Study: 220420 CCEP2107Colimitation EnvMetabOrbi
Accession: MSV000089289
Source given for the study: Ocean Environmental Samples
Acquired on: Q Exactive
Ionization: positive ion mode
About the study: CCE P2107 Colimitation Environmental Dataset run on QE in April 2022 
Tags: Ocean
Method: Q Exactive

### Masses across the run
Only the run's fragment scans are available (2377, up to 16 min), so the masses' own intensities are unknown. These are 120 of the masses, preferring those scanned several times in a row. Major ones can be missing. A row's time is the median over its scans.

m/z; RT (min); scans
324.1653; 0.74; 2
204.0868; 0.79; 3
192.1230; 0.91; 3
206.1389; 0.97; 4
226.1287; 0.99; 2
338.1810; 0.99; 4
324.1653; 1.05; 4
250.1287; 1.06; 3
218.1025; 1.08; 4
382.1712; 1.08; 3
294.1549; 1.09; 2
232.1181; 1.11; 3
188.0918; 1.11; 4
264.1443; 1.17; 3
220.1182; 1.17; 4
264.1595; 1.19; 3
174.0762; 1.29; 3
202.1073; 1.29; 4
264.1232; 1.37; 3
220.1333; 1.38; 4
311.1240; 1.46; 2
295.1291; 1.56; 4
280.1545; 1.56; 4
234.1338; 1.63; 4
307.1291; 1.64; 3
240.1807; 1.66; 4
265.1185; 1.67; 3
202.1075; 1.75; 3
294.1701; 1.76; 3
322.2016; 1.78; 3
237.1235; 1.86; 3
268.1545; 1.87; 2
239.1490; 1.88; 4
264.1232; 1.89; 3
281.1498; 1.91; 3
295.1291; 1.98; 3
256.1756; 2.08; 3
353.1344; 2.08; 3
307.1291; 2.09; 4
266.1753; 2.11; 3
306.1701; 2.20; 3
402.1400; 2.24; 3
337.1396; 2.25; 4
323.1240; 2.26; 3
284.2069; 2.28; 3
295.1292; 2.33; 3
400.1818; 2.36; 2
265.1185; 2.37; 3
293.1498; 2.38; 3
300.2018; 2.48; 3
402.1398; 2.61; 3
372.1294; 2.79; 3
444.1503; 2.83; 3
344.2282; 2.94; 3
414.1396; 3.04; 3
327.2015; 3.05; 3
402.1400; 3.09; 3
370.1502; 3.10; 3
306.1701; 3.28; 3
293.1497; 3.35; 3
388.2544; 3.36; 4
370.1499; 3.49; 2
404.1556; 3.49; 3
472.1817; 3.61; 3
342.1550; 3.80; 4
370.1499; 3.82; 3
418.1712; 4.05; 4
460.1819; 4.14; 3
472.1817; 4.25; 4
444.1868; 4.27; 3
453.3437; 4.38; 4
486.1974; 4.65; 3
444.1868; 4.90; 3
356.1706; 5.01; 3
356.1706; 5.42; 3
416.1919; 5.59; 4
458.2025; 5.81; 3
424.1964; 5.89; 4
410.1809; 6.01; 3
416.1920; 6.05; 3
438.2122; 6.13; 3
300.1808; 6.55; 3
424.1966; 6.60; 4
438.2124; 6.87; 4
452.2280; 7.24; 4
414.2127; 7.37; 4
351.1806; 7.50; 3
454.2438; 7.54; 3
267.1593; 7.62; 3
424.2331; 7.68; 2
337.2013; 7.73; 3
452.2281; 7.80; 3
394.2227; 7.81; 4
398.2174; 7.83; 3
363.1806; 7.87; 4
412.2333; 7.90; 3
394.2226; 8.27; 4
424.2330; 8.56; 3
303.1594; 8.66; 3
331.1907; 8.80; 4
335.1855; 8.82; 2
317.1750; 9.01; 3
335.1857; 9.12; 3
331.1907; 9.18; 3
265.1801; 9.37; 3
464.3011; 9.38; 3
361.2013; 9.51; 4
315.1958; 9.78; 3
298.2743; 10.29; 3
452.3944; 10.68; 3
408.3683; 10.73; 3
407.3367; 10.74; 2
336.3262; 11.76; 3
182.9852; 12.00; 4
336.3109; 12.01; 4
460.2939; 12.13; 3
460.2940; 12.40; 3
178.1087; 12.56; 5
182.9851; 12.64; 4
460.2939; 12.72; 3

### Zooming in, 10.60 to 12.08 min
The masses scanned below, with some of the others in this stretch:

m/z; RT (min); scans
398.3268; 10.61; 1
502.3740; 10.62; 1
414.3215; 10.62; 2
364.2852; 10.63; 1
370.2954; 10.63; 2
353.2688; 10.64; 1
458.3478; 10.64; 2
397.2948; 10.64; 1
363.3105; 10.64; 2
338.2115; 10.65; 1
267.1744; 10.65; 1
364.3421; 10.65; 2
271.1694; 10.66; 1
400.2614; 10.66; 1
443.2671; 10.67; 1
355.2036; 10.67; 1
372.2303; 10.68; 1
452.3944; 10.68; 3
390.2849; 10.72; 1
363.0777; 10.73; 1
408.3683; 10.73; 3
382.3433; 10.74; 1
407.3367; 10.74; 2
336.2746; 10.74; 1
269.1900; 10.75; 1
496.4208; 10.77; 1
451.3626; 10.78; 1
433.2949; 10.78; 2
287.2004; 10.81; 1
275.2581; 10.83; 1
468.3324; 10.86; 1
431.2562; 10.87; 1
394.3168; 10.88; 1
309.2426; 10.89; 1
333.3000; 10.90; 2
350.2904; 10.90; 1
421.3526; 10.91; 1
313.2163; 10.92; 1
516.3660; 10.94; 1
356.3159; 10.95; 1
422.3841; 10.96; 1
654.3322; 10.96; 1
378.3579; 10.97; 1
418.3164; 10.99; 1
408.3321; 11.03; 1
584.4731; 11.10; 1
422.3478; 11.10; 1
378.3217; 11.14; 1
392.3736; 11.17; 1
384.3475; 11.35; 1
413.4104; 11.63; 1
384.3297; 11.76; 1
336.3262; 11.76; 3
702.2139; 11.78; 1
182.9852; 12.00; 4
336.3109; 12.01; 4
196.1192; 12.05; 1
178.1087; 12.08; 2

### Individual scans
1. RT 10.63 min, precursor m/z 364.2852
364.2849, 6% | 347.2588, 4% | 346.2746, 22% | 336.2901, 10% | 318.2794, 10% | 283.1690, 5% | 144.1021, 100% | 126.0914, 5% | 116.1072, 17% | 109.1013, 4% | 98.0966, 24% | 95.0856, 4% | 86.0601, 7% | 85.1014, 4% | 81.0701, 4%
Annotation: Composition C22H38NO3+; not identified further.
Peaks:
81.0701: C6H9+
86.0601: C4H8NO+
95.0856: C7H11+
98.0966: C6H12N+
116.1072: C6H14NO+
126.0914: C7H12NO+
144.1021: C7H14NO2+
318.2794: C21H36NO+
336.2901: C21H38NO2+
346.2746: C22H36NO2+
347.2588: C22H35O3+
364.2849: C22H38NO3+ precursor

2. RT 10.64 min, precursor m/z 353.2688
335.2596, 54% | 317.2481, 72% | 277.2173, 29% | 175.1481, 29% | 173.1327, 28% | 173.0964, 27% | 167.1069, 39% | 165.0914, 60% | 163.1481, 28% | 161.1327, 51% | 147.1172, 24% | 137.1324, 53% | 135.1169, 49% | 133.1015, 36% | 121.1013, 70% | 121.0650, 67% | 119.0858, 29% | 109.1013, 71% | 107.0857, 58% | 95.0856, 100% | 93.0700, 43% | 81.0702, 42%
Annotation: Likely formula C21H36O4 ([M+H]+, ion C21H37O4+).
Peaks:
81.0702: C6H9+
93.0700: C7H9+
95.0856: C7H11+
107.0857: C8H11+
109.1013: C8H13+
119.0858: C9H11+
121.0650: C8H9O+
121.1013: C9H13+
133.1015: C10H13+
135.1169: C10H15+
137.1324: C10H17+
147.1172: C11H15+
161.1327: C12H17+
163.1481: C12H19+
165.0914: C10H13O2+
167.1069: C10H15O2+
173.0964: C12H13O+
173.1327: C13H17+
175.1481: C13H19+
277.2173: C18H29O2+
317.2481: C21H33O2+

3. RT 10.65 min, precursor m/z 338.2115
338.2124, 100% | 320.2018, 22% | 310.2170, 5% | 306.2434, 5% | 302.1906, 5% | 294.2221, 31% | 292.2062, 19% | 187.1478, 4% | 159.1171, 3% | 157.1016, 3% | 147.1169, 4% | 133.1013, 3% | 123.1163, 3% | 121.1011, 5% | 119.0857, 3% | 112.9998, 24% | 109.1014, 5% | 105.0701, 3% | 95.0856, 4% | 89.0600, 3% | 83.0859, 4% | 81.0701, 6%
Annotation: Likely formula C22H27NO2 ([M+H]+, ion C22H28NO2+). A better scan would help confirm this.
Peaks:
81.0701: C6H9+
83.0859: C6H11+
95.0856: C7H11+
105.0701: C8H9+
109.1014: C8H13+
119.0857: C9H11+
121.1011: C9H13+
123.1163: C9H15+
133.1013: C10H13+
147.1169: C11H15+
157.1016: C12H13+
159.1171: C12H15+
187.1478: C14H19+
292.2062: C21H26N+
294.2221: C21H28N+
302.1906: C22H24N+
310.2170: C21H28NO+
320.2018: C22H26NO+
338.2124: C22H28NO2+ precursor

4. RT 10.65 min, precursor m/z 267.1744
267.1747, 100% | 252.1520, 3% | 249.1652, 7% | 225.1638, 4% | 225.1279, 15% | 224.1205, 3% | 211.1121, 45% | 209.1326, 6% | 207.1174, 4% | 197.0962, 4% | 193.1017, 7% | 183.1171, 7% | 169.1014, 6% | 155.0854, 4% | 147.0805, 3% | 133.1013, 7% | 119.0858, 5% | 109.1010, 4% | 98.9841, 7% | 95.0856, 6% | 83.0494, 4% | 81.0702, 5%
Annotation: Composition C19H23O+; not identified further.
Peaks:
81.0702: C6H9+
83.0494: C5H7O+
95.0856: C7H11+
109.1010: C8H13+
119.0858: C9H11+
133.1013: C10H13+
147.0805: C10H11O+
155.0854: C12H11+
169.1014: C13H13+
183.1171: C14H15+
193.1017: C15H13+
197.0962: C14H13O+
207.1174: C16H15+
209.1326: C16H17+
211.1121: C15H15O+
225.1279: C16H17O+
225.1638: C17H21+
267.1747: C19H23O+ precursor

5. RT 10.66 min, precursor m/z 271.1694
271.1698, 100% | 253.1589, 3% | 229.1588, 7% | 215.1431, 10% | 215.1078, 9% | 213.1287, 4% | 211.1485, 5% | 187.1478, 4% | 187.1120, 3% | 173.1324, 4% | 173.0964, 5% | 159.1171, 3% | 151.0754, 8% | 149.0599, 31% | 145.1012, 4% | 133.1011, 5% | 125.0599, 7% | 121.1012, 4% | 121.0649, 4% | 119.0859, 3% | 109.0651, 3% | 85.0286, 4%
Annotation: Composition C18H23O2+; not identified further.
Peaks:
85.0286: C4H5O2+
109.0651: C7H9O+
119.0859: C9H11+
121.0649: C8H9O+
121.1012: C9H13+
125.0599: C7H9O2+
133.1011: C10H13+
145.1012: C11H13+
149.0599: C9H9O2+
151.0754: C9H11O2+
159.1171: C12H15+
173.0964: C12H13O+
173.1324: C13H17+
187.1120: C13H15O+
187.1478: C14H19+
211.1485: C16H19+
215.1078: C14H15O2+
215.1431: C15H19O+
229.1588: C16H21O+
253.1589: C18H21O+
271.1698: C18H23O2+ precursor

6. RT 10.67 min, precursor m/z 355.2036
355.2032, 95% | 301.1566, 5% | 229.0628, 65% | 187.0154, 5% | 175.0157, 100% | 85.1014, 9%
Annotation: Likely formula C19H31O4P ([M+H]+, ion C19H32O4P+). Likely class: Organic phosphoric acids and derivatives.
Peaks:
85.1014: C6H13+
175.0157: C6H8O4P+
187.0154: C7H8O4P+
229.0628: C10H14O4P+
301.1566: C15H26O4P+
355.2032: C19H32O4P+ precursor

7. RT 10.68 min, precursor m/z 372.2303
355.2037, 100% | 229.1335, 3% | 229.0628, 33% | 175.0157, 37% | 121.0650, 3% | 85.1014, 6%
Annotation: Comes out with scan 6, and the two masses fit one molecule, C19H31O4P, as [M+H]+ there and [M+NH4]+ here. So this ion is probably C19H35NO4P+.
Peaks:
85.1014: C6H13+
175.0157: C6H8O4P+
229.0628: C10H14O4P+
355.2037: C19H32O4P+

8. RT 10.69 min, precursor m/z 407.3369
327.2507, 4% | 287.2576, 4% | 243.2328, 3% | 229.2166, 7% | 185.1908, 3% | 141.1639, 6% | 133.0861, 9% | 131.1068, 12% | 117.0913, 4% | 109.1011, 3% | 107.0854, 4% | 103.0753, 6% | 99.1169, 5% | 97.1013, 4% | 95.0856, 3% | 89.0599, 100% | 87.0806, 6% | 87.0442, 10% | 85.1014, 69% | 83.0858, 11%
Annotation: Likely formula C22H46O6 ([M+H]+, ion C22H47O6+). Likely class: Organooxygen compounds.
Peaks:
83.0858: C6H11+
85.1014: C6H13+
87.0442: C4H7O2+
87.0806: C5H11O+
99.1169: C7H15+
103.0753: C5H11O2+
107.0854: C8H11+
131.1068: C7H15O2+
141.1639: C10H21+
229.2166: C14H29O2+
287.2576: C17H35O3+

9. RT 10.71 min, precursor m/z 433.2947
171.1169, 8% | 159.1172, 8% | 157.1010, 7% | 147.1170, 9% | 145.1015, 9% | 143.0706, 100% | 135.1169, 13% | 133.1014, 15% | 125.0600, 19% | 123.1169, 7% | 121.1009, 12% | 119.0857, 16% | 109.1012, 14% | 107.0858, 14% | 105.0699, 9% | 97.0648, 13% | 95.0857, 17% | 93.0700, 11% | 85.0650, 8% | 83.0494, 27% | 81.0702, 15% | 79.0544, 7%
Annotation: Composition C26H41O5+; not identified further.
Peaks:
79.0544: C6H7+
81.0702: C6H9+
83.0494: C5H7O+
85.0650: C5H9O+
93.0700: C7H9+
95.0857: C7H11+
97.0648: C6H9O+
105.0699: C8H9+
107.0858: C8H11+
109.1012: C8H13+
119.0857: C9H11+
121.1009: C9H13+
123.1169: C9H15+
125.0600: C7H9O2+
133.1014: C10H13+
135.1169: C10H15+
143.0706: C7H11O3+
145.1015: C11H13+
147.1170: C11H15+
157.1010: C12H13+
159.1172: C12H15+
171.1169: C13H15+

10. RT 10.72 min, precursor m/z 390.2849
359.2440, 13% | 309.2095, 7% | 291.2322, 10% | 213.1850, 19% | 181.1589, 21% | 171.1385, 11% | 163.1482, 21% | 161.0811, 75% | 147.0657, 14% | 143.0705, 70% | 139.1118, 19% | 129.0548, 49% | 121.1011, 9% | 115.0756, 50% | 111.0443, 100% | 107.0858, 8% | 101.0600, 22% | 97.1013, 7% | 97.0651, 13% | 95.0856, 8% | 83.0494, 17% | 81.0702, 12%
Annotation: Likely formula C20H36O6 ([M+NH4]+, ion C20H40NO6+). Likely class: Fatty Acyls.
Peaks:
81.0702: C6H9+
83.0494: C5H7O+
95.0856: C7H11+
97.0651: C6H9O+
97.1013: C7H13+
101.0600: C5H9O2+
107.0858: C8H11+
111.0443: C6H7O2+
115.0756: C6H11O2+
121.1011: C9H13+
129.0548: C6H9O3+
139.1118: C9H15O+
143.0705: C7H11O3+
147.0657: C6H11O4+
161.0811: C7H13O4+
163.1482: C12H19+
171.1385: C10H19O2+
181.1589: C12H21O+
213.1850: C13H25O2+
291.2322: C19H31O2+
359.2440: C19H35O6+

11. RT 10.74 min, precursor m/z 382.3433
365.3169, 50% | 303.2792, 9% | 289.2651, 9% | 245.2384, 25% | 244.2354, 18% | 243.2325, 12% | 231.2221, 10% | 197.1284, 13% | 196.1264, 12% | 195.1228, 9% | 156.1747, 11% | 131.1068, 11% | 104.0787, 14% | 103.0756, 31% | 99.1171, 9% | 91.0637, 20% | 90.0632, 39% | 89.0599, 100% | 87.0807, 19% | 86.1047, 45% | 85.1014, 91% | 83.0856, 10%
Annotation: Ion formula probably C22H44N3O2+. A better scan would help confirm this.
Peaks:
83.0856: C6H11+
85.1014: C6H13+
87.0807: C5H11O+
99.1171: C7H15+
103.0756: C5H11O2+
131.1068: C7H15O2+
156.1747: C10H22N+
197.1284: C10H17N2O2+
243.2325: C15H31O2+
289.2651: C19H33N2+
303.2792: C20H35N2+
365.3169: C22H41N2O2+

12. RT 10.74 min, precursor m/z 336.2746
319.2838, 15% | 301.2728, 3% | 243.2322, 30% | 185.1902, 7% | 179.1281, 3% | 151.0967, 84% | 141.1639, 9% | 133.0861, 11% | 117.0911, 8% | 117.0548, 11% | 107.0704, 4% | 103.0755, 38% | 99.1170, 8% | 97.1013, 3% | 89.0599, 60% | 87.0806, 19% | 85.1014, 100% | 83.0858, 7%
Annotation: Likely formula C17H34O5 ([M+NH4]+, ion C17H38NO5+).
Peaks:
83.0858: C6H11+
85.1014: C6H13+
87.0806: C5H11O+
99.1170: C7H15+
103.0755: C5H11O2+
107.0704: C4H11O3+
117.0548: C5H9O3+
117.0911: C6H13O2+
141.1639: C10H21+
151.0967: C6H15O4+
185.1902: C12H25O+
243.2322: C15H31O2+

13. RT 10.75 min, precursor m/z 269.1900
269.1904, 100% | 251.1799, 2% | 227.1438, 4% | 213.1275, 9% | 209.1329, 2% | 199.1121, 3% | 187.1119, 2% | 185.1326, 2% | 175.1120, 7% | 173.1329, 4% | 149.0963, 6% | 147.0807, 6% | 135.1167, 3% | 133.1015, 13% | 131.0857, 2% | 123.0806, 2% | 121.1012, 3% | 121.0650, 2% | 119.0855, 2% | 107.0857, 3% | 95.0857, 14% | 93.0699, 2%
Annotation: Composition C19H25O+; not identified further.
Peaks:
93.0699: C7H9+
95.0857: C7H11+
107.0857: C8H11+
119.0855: C9H11+
121.0650: C8H9O+
121.1012: C9H13+
123.0806: C8H11O+
131.0857: C10H11+
133.1015: C10H13+
135.1167: C10H15+
147.0807: C10H11O+
149.0963: C10H13O+
173.1329: C13H17+
175.1120: C12H15O+
185.1326: C14H17+
187.1119: C13H15O+
199.1121: C14H15O+
209.1329: C16H17+
213.1275: C15H17O+
227.1438: C16H19O+
251.1799: C19H23+
269.1904: C19H25O+ precursor

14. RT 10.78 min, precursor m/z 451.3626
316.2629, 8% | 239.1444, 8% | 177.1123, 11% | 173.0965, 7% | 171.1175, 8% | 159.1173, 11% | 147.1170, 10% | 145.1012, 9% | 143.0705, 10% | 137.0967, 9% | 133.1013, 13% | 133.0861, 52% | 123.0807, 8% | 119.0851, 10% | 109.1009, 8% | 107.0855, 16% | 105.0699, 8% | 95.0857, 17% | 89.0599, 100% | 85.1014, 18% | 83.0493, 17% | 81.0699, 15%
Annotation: Likely formula C24H50O7 ([M+H]+, ion C24H51O7+). Likely class: Organooxygen compounds. A better scan would help confirm this.
Peaks:
81.0699: C6H9+
83.0493: C5H7O+
85.1014: C6H13+
95.0857: C7H11+
105.0699: C8H9+
107.0855: C8H11+
109.1009: C8H13+
119.0851: C9H11+
123.0807: C8H11O+
133.1013: C10H13+
137.0967: C9H13O+
143.0705: C7H11O3+
145.1012: C11H13+
147.1170: C11H15+
159.1173: C12H15+
171.1175: C13H15+
173.0965: C12H13O+
Candidates for C24H50O7 [M+H]+, with the chance of each:
Hexaethylene glycol monododecyl ether, CCCCCCCCCCCCOCCOCCOCCOCCOCCOCCO, p=45%
none of these, p=55%

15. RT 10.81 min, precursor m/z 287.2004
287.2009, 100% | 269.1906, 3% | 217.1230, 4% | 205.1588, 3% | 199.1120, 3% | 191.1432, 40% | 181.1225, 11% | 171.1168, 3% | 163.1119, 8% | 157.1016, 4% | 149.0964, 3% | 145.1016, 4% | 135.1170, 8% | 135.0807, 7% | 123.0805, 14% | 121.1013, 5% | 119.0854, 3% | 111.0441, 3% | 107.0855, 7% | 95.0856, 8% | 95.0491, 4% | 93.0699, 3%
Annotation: Composition C19H27O2+; not identified further.
Peaks:
93.0699: C7H9+
95.0491: C6H7O+
95.0856: C7H11+
107.0855: C8H11+
111.0441: C6H7O2+
119.0854: C9H11+
121.1013: C9H13+
123.0805: C8H11O+
135.0807: C9H11O+
135.1170: C10H15+
145.1016: C11H13+
149.0964: C10H13O+
157.1016: C12H13+
163.1119: C11H15O+
171.1168: C13H15+
181.1225: C11H17O2+
191.1432: C13H19O+
199.1120: C14H15O+
205.1588: C14H21O+
217.1230: C14H17O2+
269.1906: C19H25O+
287.2009: C19H27O2+ precursor

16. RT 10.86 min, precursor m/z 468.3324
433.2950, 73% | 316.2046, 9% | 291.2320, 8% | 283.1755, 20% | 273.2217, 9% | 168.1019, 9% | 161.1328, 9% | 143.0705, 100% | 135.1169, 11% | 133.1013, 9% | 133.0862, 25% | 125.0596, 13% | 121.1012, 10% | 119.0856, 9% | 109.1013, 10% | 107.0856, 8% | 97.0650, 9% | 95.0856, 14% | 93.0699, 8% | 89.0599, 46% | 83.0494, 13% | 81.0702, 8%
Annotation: Likely formula C26H42O6 ([M+NH4]+, ion C26H46NO6+).
Peaks:
81.0702: C6H9+
83.0494: C5H7O+
93.0699: C7H9+
95.0856: C7H11+
97.0650: C6H9O+
107.0856: C8H11+
109.1013: C8H13+
119.0856: C9H11+
121.1012: C9H13+
125.0596: C7H9O2+
133.1013: C10H13+
135.1169: C10H15+
143.0705: C7H11O3+
161.1328: C12H17+
168.1019: C9H14NO2+
273.2217: C19H29O+
291.2320: C19H31O2+
433.2950: C26H41O5+

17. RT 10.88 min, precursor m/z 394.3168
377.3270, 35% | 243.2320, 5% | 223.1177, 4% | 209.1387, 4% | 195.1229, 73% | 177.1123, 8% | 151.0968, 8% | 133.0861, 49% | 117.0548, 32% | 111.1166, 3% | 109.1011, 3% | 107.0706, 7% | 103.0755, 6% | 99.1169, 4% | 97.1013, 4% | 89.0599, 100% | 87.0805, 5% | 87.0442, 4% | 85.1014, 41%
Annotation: Likely formula C20H40O6 ([M+NH4]+, ion C20H44NO6+). Likely class: Carboxylic acids and derivatives.
Peaks:
85.1014: C6H13+
87.0805: C5H11O+
89.0599: C4H9O2+
97.1013: C7H13+
99.1169: C7H15+
103.0755: C5H11O2+
107.0706: C4H11O3+
117.0548: C5H9O3+
133.0861: C6H13O3+
151.0968: C6H15O4+
177.1123: C8H17O4+
195.1229: C8H19O5+
223.1177: C9H19O6+
243.2320: C15H31O2+

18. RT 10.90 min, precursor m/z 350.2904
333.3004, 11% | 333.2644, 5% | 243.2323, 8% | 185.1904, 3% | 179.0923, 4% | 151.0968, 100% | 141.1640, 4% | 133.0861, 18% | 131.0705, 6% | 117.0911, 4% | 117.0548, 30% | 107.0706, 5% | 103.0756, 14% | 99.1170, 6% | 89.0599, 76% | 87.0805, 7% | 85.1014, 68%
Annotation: Likely formula C18H36O5 ([M+NH4]+, ion C18H40NO5+).
Peaks:
85.1014: C6H13+
87.0805: C5H11O+
99.1170: C7H15+
103.0756: C5H11O2+
107.0706: C4H11O3+
117.0548: C5H9O3+
131.0705: C6H11O3+
151.0968: C6H15O4+
179.0923: C7H15O5+
243.2323: C15H31O2+
333.2644: C18H37O5+

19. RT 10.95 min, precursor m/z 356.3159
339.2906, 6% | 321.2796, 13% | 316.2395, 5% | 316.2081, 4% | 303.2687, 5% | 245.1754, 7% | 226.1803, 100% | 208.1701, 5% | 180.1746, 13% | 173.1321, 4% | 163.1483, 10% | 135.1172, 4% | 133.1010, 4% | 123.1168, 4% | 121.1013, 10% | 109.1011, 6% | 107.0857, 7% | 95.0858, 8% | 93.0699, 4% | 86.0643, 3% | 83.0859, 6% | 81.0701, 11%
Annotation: Likely formula C21H41NO3 ([M+H]+, ion C21H42NO3+).
Peaks:
81.0701: C6H9+
83.0859: C6H11+
93.0699: C7H9+
95.0858: C7H11+
107.0857: C8H11+
109.1011: C8H13+
121.1013: C9H13+
133.1010: C10H13+
163.1483: C12H19+
173.1321: C13H17+
180.1746: C12H22N+
226.1803: C13H24NO2+
303.2687: C21H35O+
321.2796: C21H37O2+
339.2906: C21H39O3+
Candidates for C21H41NO3 [M+H]+, with the chance of each:
CCCCCCCCNC(=O)CCCCCCCCCCCC(=O)O (in silico), p=12%
none of these, p=88%

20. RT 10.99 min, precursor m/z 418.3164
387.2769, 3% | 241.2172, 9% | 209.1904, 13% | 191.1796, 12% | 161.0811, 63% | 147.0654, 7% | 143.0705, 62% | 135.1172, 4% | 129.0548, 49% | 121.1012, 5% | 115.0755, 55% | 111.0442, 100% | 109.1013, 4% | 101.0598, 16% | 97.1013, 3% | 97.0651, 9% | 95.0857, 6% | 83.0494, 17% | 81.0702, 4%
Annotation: Likely formula C22H40O6 ([M+NH4]+, ion C22H44NO6+). Likely class: Fatty Acyls.
Peaks:
83.0494: C5H7O+
95.0857: C7H11+
97.0651: C6H9O+
101.0598: C5H9O2+
109.1013: C8H13+
111.0442: C6H7O2+
115.0755: C6H11O2+
121.1012: C9H13+
129.0548: C6H9O3+
143.0705: C7H11O3+
147.0654: C6H11O4+
161.0811: C7H13O4+
191.1796: C14H23+
209.1904: C14H25O+
241.2172: C15H29O2+

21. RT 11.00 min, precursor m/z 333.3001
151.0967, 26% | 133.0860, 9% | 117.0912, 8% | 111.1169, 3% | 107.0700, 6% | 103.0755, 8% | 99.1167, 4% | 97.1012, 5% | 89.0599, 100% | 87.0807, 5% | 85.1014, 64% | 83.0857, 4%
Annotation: Composition C19H41O4+; not identified further. Possibly formed in the source.
Peaks:
83.0857: C6H11+
85.1014: C6H13+
87.0807: C5H11O+
97.1012: C7H13+
103.0755: C5H11O2+
107.0700: C4H11O3+
117.0912: C6H13O2+
151.0967: C6H15O4+

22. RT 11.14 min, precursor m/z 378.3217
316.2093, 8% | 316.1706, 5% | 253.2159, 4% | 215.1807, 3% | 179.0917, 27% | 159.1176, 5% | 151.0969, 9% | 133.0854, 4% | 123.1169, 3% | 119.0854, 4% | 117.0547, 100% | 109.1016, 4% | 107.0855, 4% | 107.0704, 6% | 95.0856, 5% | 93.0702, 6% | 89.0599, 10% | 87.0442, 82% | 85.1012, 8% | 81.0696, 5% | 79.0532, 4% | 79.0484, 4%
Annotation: Likely formula C20H40O5 ([M+NH4]+, ion C20H44NO5+).
Peaks:
81.0696: C6H9+
85.1012: C6H13+
87.0442: C4H7O2+
93.0702: C7H9+
95.0856: C7H11+
107.0704: C4H11O3+
107.0855: C8H11+
117.0547: C5H9O3+
119.0854: C9H11+
151.0969: C6H15O4+
159.1176: C12H15+
179.0917: C7H15O5+
Candidates for C20H40O5 [M+NH4]+, with the chance of each:
2-[2-(2-dodecoxyethoxy)ethoxy]ethyl acetate, CCCCCCCCCCCCOCCOCCOCCOC(C)=O, p=7%
methyl 3-[2-(2-dodecoxyethoxy)ethoxy]propanoate, CCCCCCCCCCCCOCCOCCOCCC(=O)OC, p=4%
none of these, p=89%

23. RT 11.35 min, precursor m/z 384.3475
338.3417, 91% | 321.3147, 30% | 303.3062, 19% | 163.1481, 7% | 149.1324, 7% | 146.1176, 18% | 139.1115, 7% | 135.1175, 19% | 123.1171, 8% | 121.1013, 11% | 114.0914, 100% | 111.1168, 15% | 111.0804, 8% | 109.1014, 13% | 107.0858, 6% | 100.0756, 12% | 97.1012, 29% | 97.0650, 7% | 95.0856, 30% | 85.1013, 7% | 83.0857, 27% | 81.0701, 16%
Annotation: Likely formula C23H45NO3 ([M+H]+, ion C23H46NO3+).
Peaks:
81.0701: C6H9+
83.0857: C6H11+
85.1013: C6H13+
95.0856: C7H11+
97.0650: C6H9O+
97.1012: C7H13+
100.0756: C5H10NO+
107.0858: C8H11+
109.1014: C8H13+
111.0804: C7H11O+
111.1168: C8H15+
114.0914: C6H12NO+
121.1013: C9H13+
123.1171: C9H15+
135.1175: C10H15+
139.1115: C9H15O+
146.1176: C7H16NO2+
149.1324: C11H17+
163.1481: C12H19+
321.3147: C22H41O+
338.3417: C22H44NO+

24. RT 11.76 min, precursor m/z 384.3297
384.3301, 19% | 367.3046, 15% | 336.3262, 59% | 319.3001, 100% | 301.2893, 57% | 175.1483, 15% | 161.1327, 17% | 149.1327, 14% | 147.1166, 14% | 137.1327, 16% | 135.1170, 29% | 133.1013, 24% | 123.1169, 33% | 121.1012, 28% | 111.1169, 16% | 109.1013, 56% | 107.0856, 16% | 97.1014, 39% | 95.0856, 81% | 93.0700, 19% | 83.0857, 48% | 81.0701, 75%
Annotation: Likely formula C23H45NOS ([M+H]+, ion C23H46NOS+).
Peaks:
81.0701: C6H9+
83.0857: C6H11+
93.0700: C7H9+
95.0856: C7H11+
97.1014: C7H13+
107.0856: C8H11+
109.1013: C8H13+
111.1169: C8H15+
121.1012: C9H13+
123.1169: C9H15+
133.1013: C10H13+
135.1170: C10H15+
137.1327: C10H17+
147.1166: C11H15+
149.1327: C11H17+
161.1327: C12H17+
175.1483: C13H19+
301.2893: C22H37+
319.3001: C22H39O+
336.3262: C22H42NO+
367.3046: C23H43OS+
384.3301: C23H46NOS+ precursor

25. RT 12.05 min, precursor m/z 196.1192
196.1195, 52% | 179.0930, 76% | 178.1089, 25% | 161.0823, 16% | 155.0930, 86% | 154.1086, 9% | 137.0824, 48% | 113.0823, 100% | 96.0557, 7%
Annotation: Composition C8H14N5O+; not identified further.
Peaks:
96.0557: C4H6N3+
113.0823: C4H9N4+
137.0824: C6H9N4+
154.1086: C6H12N5+
155.0930: C6H11N4O+
161.0823: C8H9N4+
178.1089: C8H12N5+
179.0930: C8H11N4O+
196.1195: C8H14N5O+ precursor

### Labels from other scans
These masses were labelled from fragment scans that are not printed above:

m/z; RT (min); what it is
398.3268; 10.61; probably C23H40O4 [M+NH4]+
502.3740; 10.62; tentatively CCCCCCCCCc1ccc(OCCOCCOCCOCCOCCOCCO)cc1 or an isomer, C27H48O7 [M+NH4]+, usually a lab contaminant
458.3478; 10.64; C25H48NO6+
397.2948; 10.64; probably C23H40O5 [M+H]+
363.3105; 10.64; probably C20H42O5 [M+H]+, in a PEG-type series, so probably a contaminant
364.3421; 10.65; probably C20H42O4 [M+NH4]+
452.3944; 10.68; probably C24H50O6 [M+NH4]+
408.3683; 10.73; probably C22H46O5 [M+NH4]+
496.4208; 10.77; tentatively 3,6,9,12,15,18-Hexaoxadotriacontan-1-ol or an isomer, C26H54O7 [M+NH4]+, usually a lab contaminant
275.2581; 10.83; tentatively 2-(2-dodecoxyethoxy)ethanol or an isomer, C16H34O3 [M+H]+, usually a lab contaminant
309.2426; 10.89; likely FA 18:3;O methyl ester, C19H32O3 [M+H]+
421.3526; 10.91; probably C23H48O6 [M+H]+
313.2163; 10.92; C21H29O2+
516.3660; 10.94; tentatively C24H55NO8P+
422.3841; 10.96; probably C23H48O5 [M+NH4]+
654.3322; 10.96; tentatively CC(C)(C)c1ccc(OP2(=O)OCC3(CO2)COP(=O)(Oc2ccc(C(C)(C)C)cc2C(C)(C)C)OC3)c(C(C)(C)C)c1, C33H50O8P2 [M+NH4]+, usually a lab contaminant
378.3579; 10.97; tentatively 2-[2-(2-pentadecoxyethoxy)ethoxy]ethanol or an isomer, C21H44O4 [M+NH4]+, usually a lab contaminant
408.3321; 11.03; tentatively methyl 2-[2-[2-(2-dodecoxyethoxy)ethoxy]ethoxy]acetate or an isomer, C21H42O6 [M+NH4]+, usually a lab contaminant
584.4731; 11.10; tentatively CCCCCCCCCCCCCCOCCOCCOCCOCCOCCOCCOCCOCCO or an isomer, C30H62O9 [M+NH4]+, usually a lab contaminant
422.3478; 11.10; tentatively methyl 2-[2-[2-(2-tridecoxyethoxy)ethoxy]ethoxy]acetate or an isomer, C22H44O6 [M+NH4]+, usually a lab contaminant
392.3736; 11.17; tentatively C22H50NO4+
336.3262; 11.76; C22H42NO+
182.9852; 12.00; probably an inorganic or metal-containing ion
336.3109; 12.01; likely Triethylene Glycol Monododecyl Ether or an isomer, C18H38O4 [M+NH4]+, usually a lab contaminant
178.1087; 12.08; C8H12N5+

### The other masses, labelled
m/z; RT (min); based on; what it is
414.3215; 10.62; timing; probably [M+NH4]+ of the molecule that gives 397.2948 (C23H40O5)
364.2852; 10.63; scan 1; C22H38NO3+
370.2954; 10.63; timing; probably [M+NH4]+ of the molecule that gives 353.2688 (C21H36O4)
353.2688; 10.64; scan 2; probably C21H36O4 [M+H]+
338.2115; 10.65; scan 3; probably C22H27NO2 [M+H]+
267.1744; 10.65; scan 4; C19H23O+
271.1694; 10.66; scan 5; C18H23O2+
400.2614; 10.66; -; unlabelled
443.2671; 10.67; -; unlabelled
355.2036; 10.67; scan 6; probably C19H31O4P [M+H]+
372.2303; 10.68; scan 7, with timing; probably [M+NH4]+ of the molecule that gives 355.2036 (C19H31O4P)
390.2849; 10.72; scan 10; probably C20H36O6 [M+NH4]+
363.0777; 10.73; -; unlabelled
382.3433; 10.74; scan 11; tentatively C22H44N3O2+
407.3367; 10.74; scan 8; probably C22H46O6 [M+H]+, in a PEG-type series, so probably a contaminant
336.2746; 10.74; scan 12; probably C17H34O5 [M+NH4]+
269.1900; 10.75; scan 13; C19H25O+
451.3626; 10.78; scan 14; probably C24H50O7 [M+H]+, in a PEG-type series, so probably a contaminant
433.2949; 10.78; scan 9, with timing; probably [M+H-H2O]+ of the molecule that gives 468.3324 (C26H42O6)
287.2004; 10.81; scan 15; C19H27O2+
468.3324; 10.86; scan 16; probably C26H42O6 [M+NH4]+
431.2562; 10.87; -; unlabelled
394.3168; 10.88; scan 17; probably C20H40O6 [M+NH4]+
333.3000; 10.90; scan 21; C19H41O4+
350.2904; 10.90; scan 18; probably C18H36O5 [M+NH4]+
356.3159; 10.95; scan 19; probably C21H41NO3 [M+H]+
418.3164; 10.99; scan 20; probably C22H40O6 [M+NH4]+
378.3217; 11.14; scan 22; probably C20H40O5 [M+NH4]+
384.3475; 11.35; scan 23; probably C23H45NO3 [M+H]+
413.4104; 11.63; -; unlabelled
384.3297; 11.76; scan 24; probably C23H45NOS [M+H]+
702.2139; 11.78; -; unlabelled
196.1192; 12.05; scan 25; C8H14N5O+

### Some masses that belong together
- At 10.64 min, 2 masses probably come from one molecule, C21H36O4: 353.2688 [M+H]+ and 370.2954 [M+NH4]+.
- At 10.64 min, 2 masses probably come from one molecule, C23H40O5: 397.2948 [M+H]+ and 414.3215 [M+NH4]+.
- At 10.67 min, 2 masses probably come from one molecule, C19H31O4P: 355.2036 [M+H]+ and 372.2303 [M+NH4]+.
- At 10.86 min, 2 masses probably come from one molecule, C26H42O6: 468.3324 [M+NH4]+ and 433.2949 [M+H-H2O]+.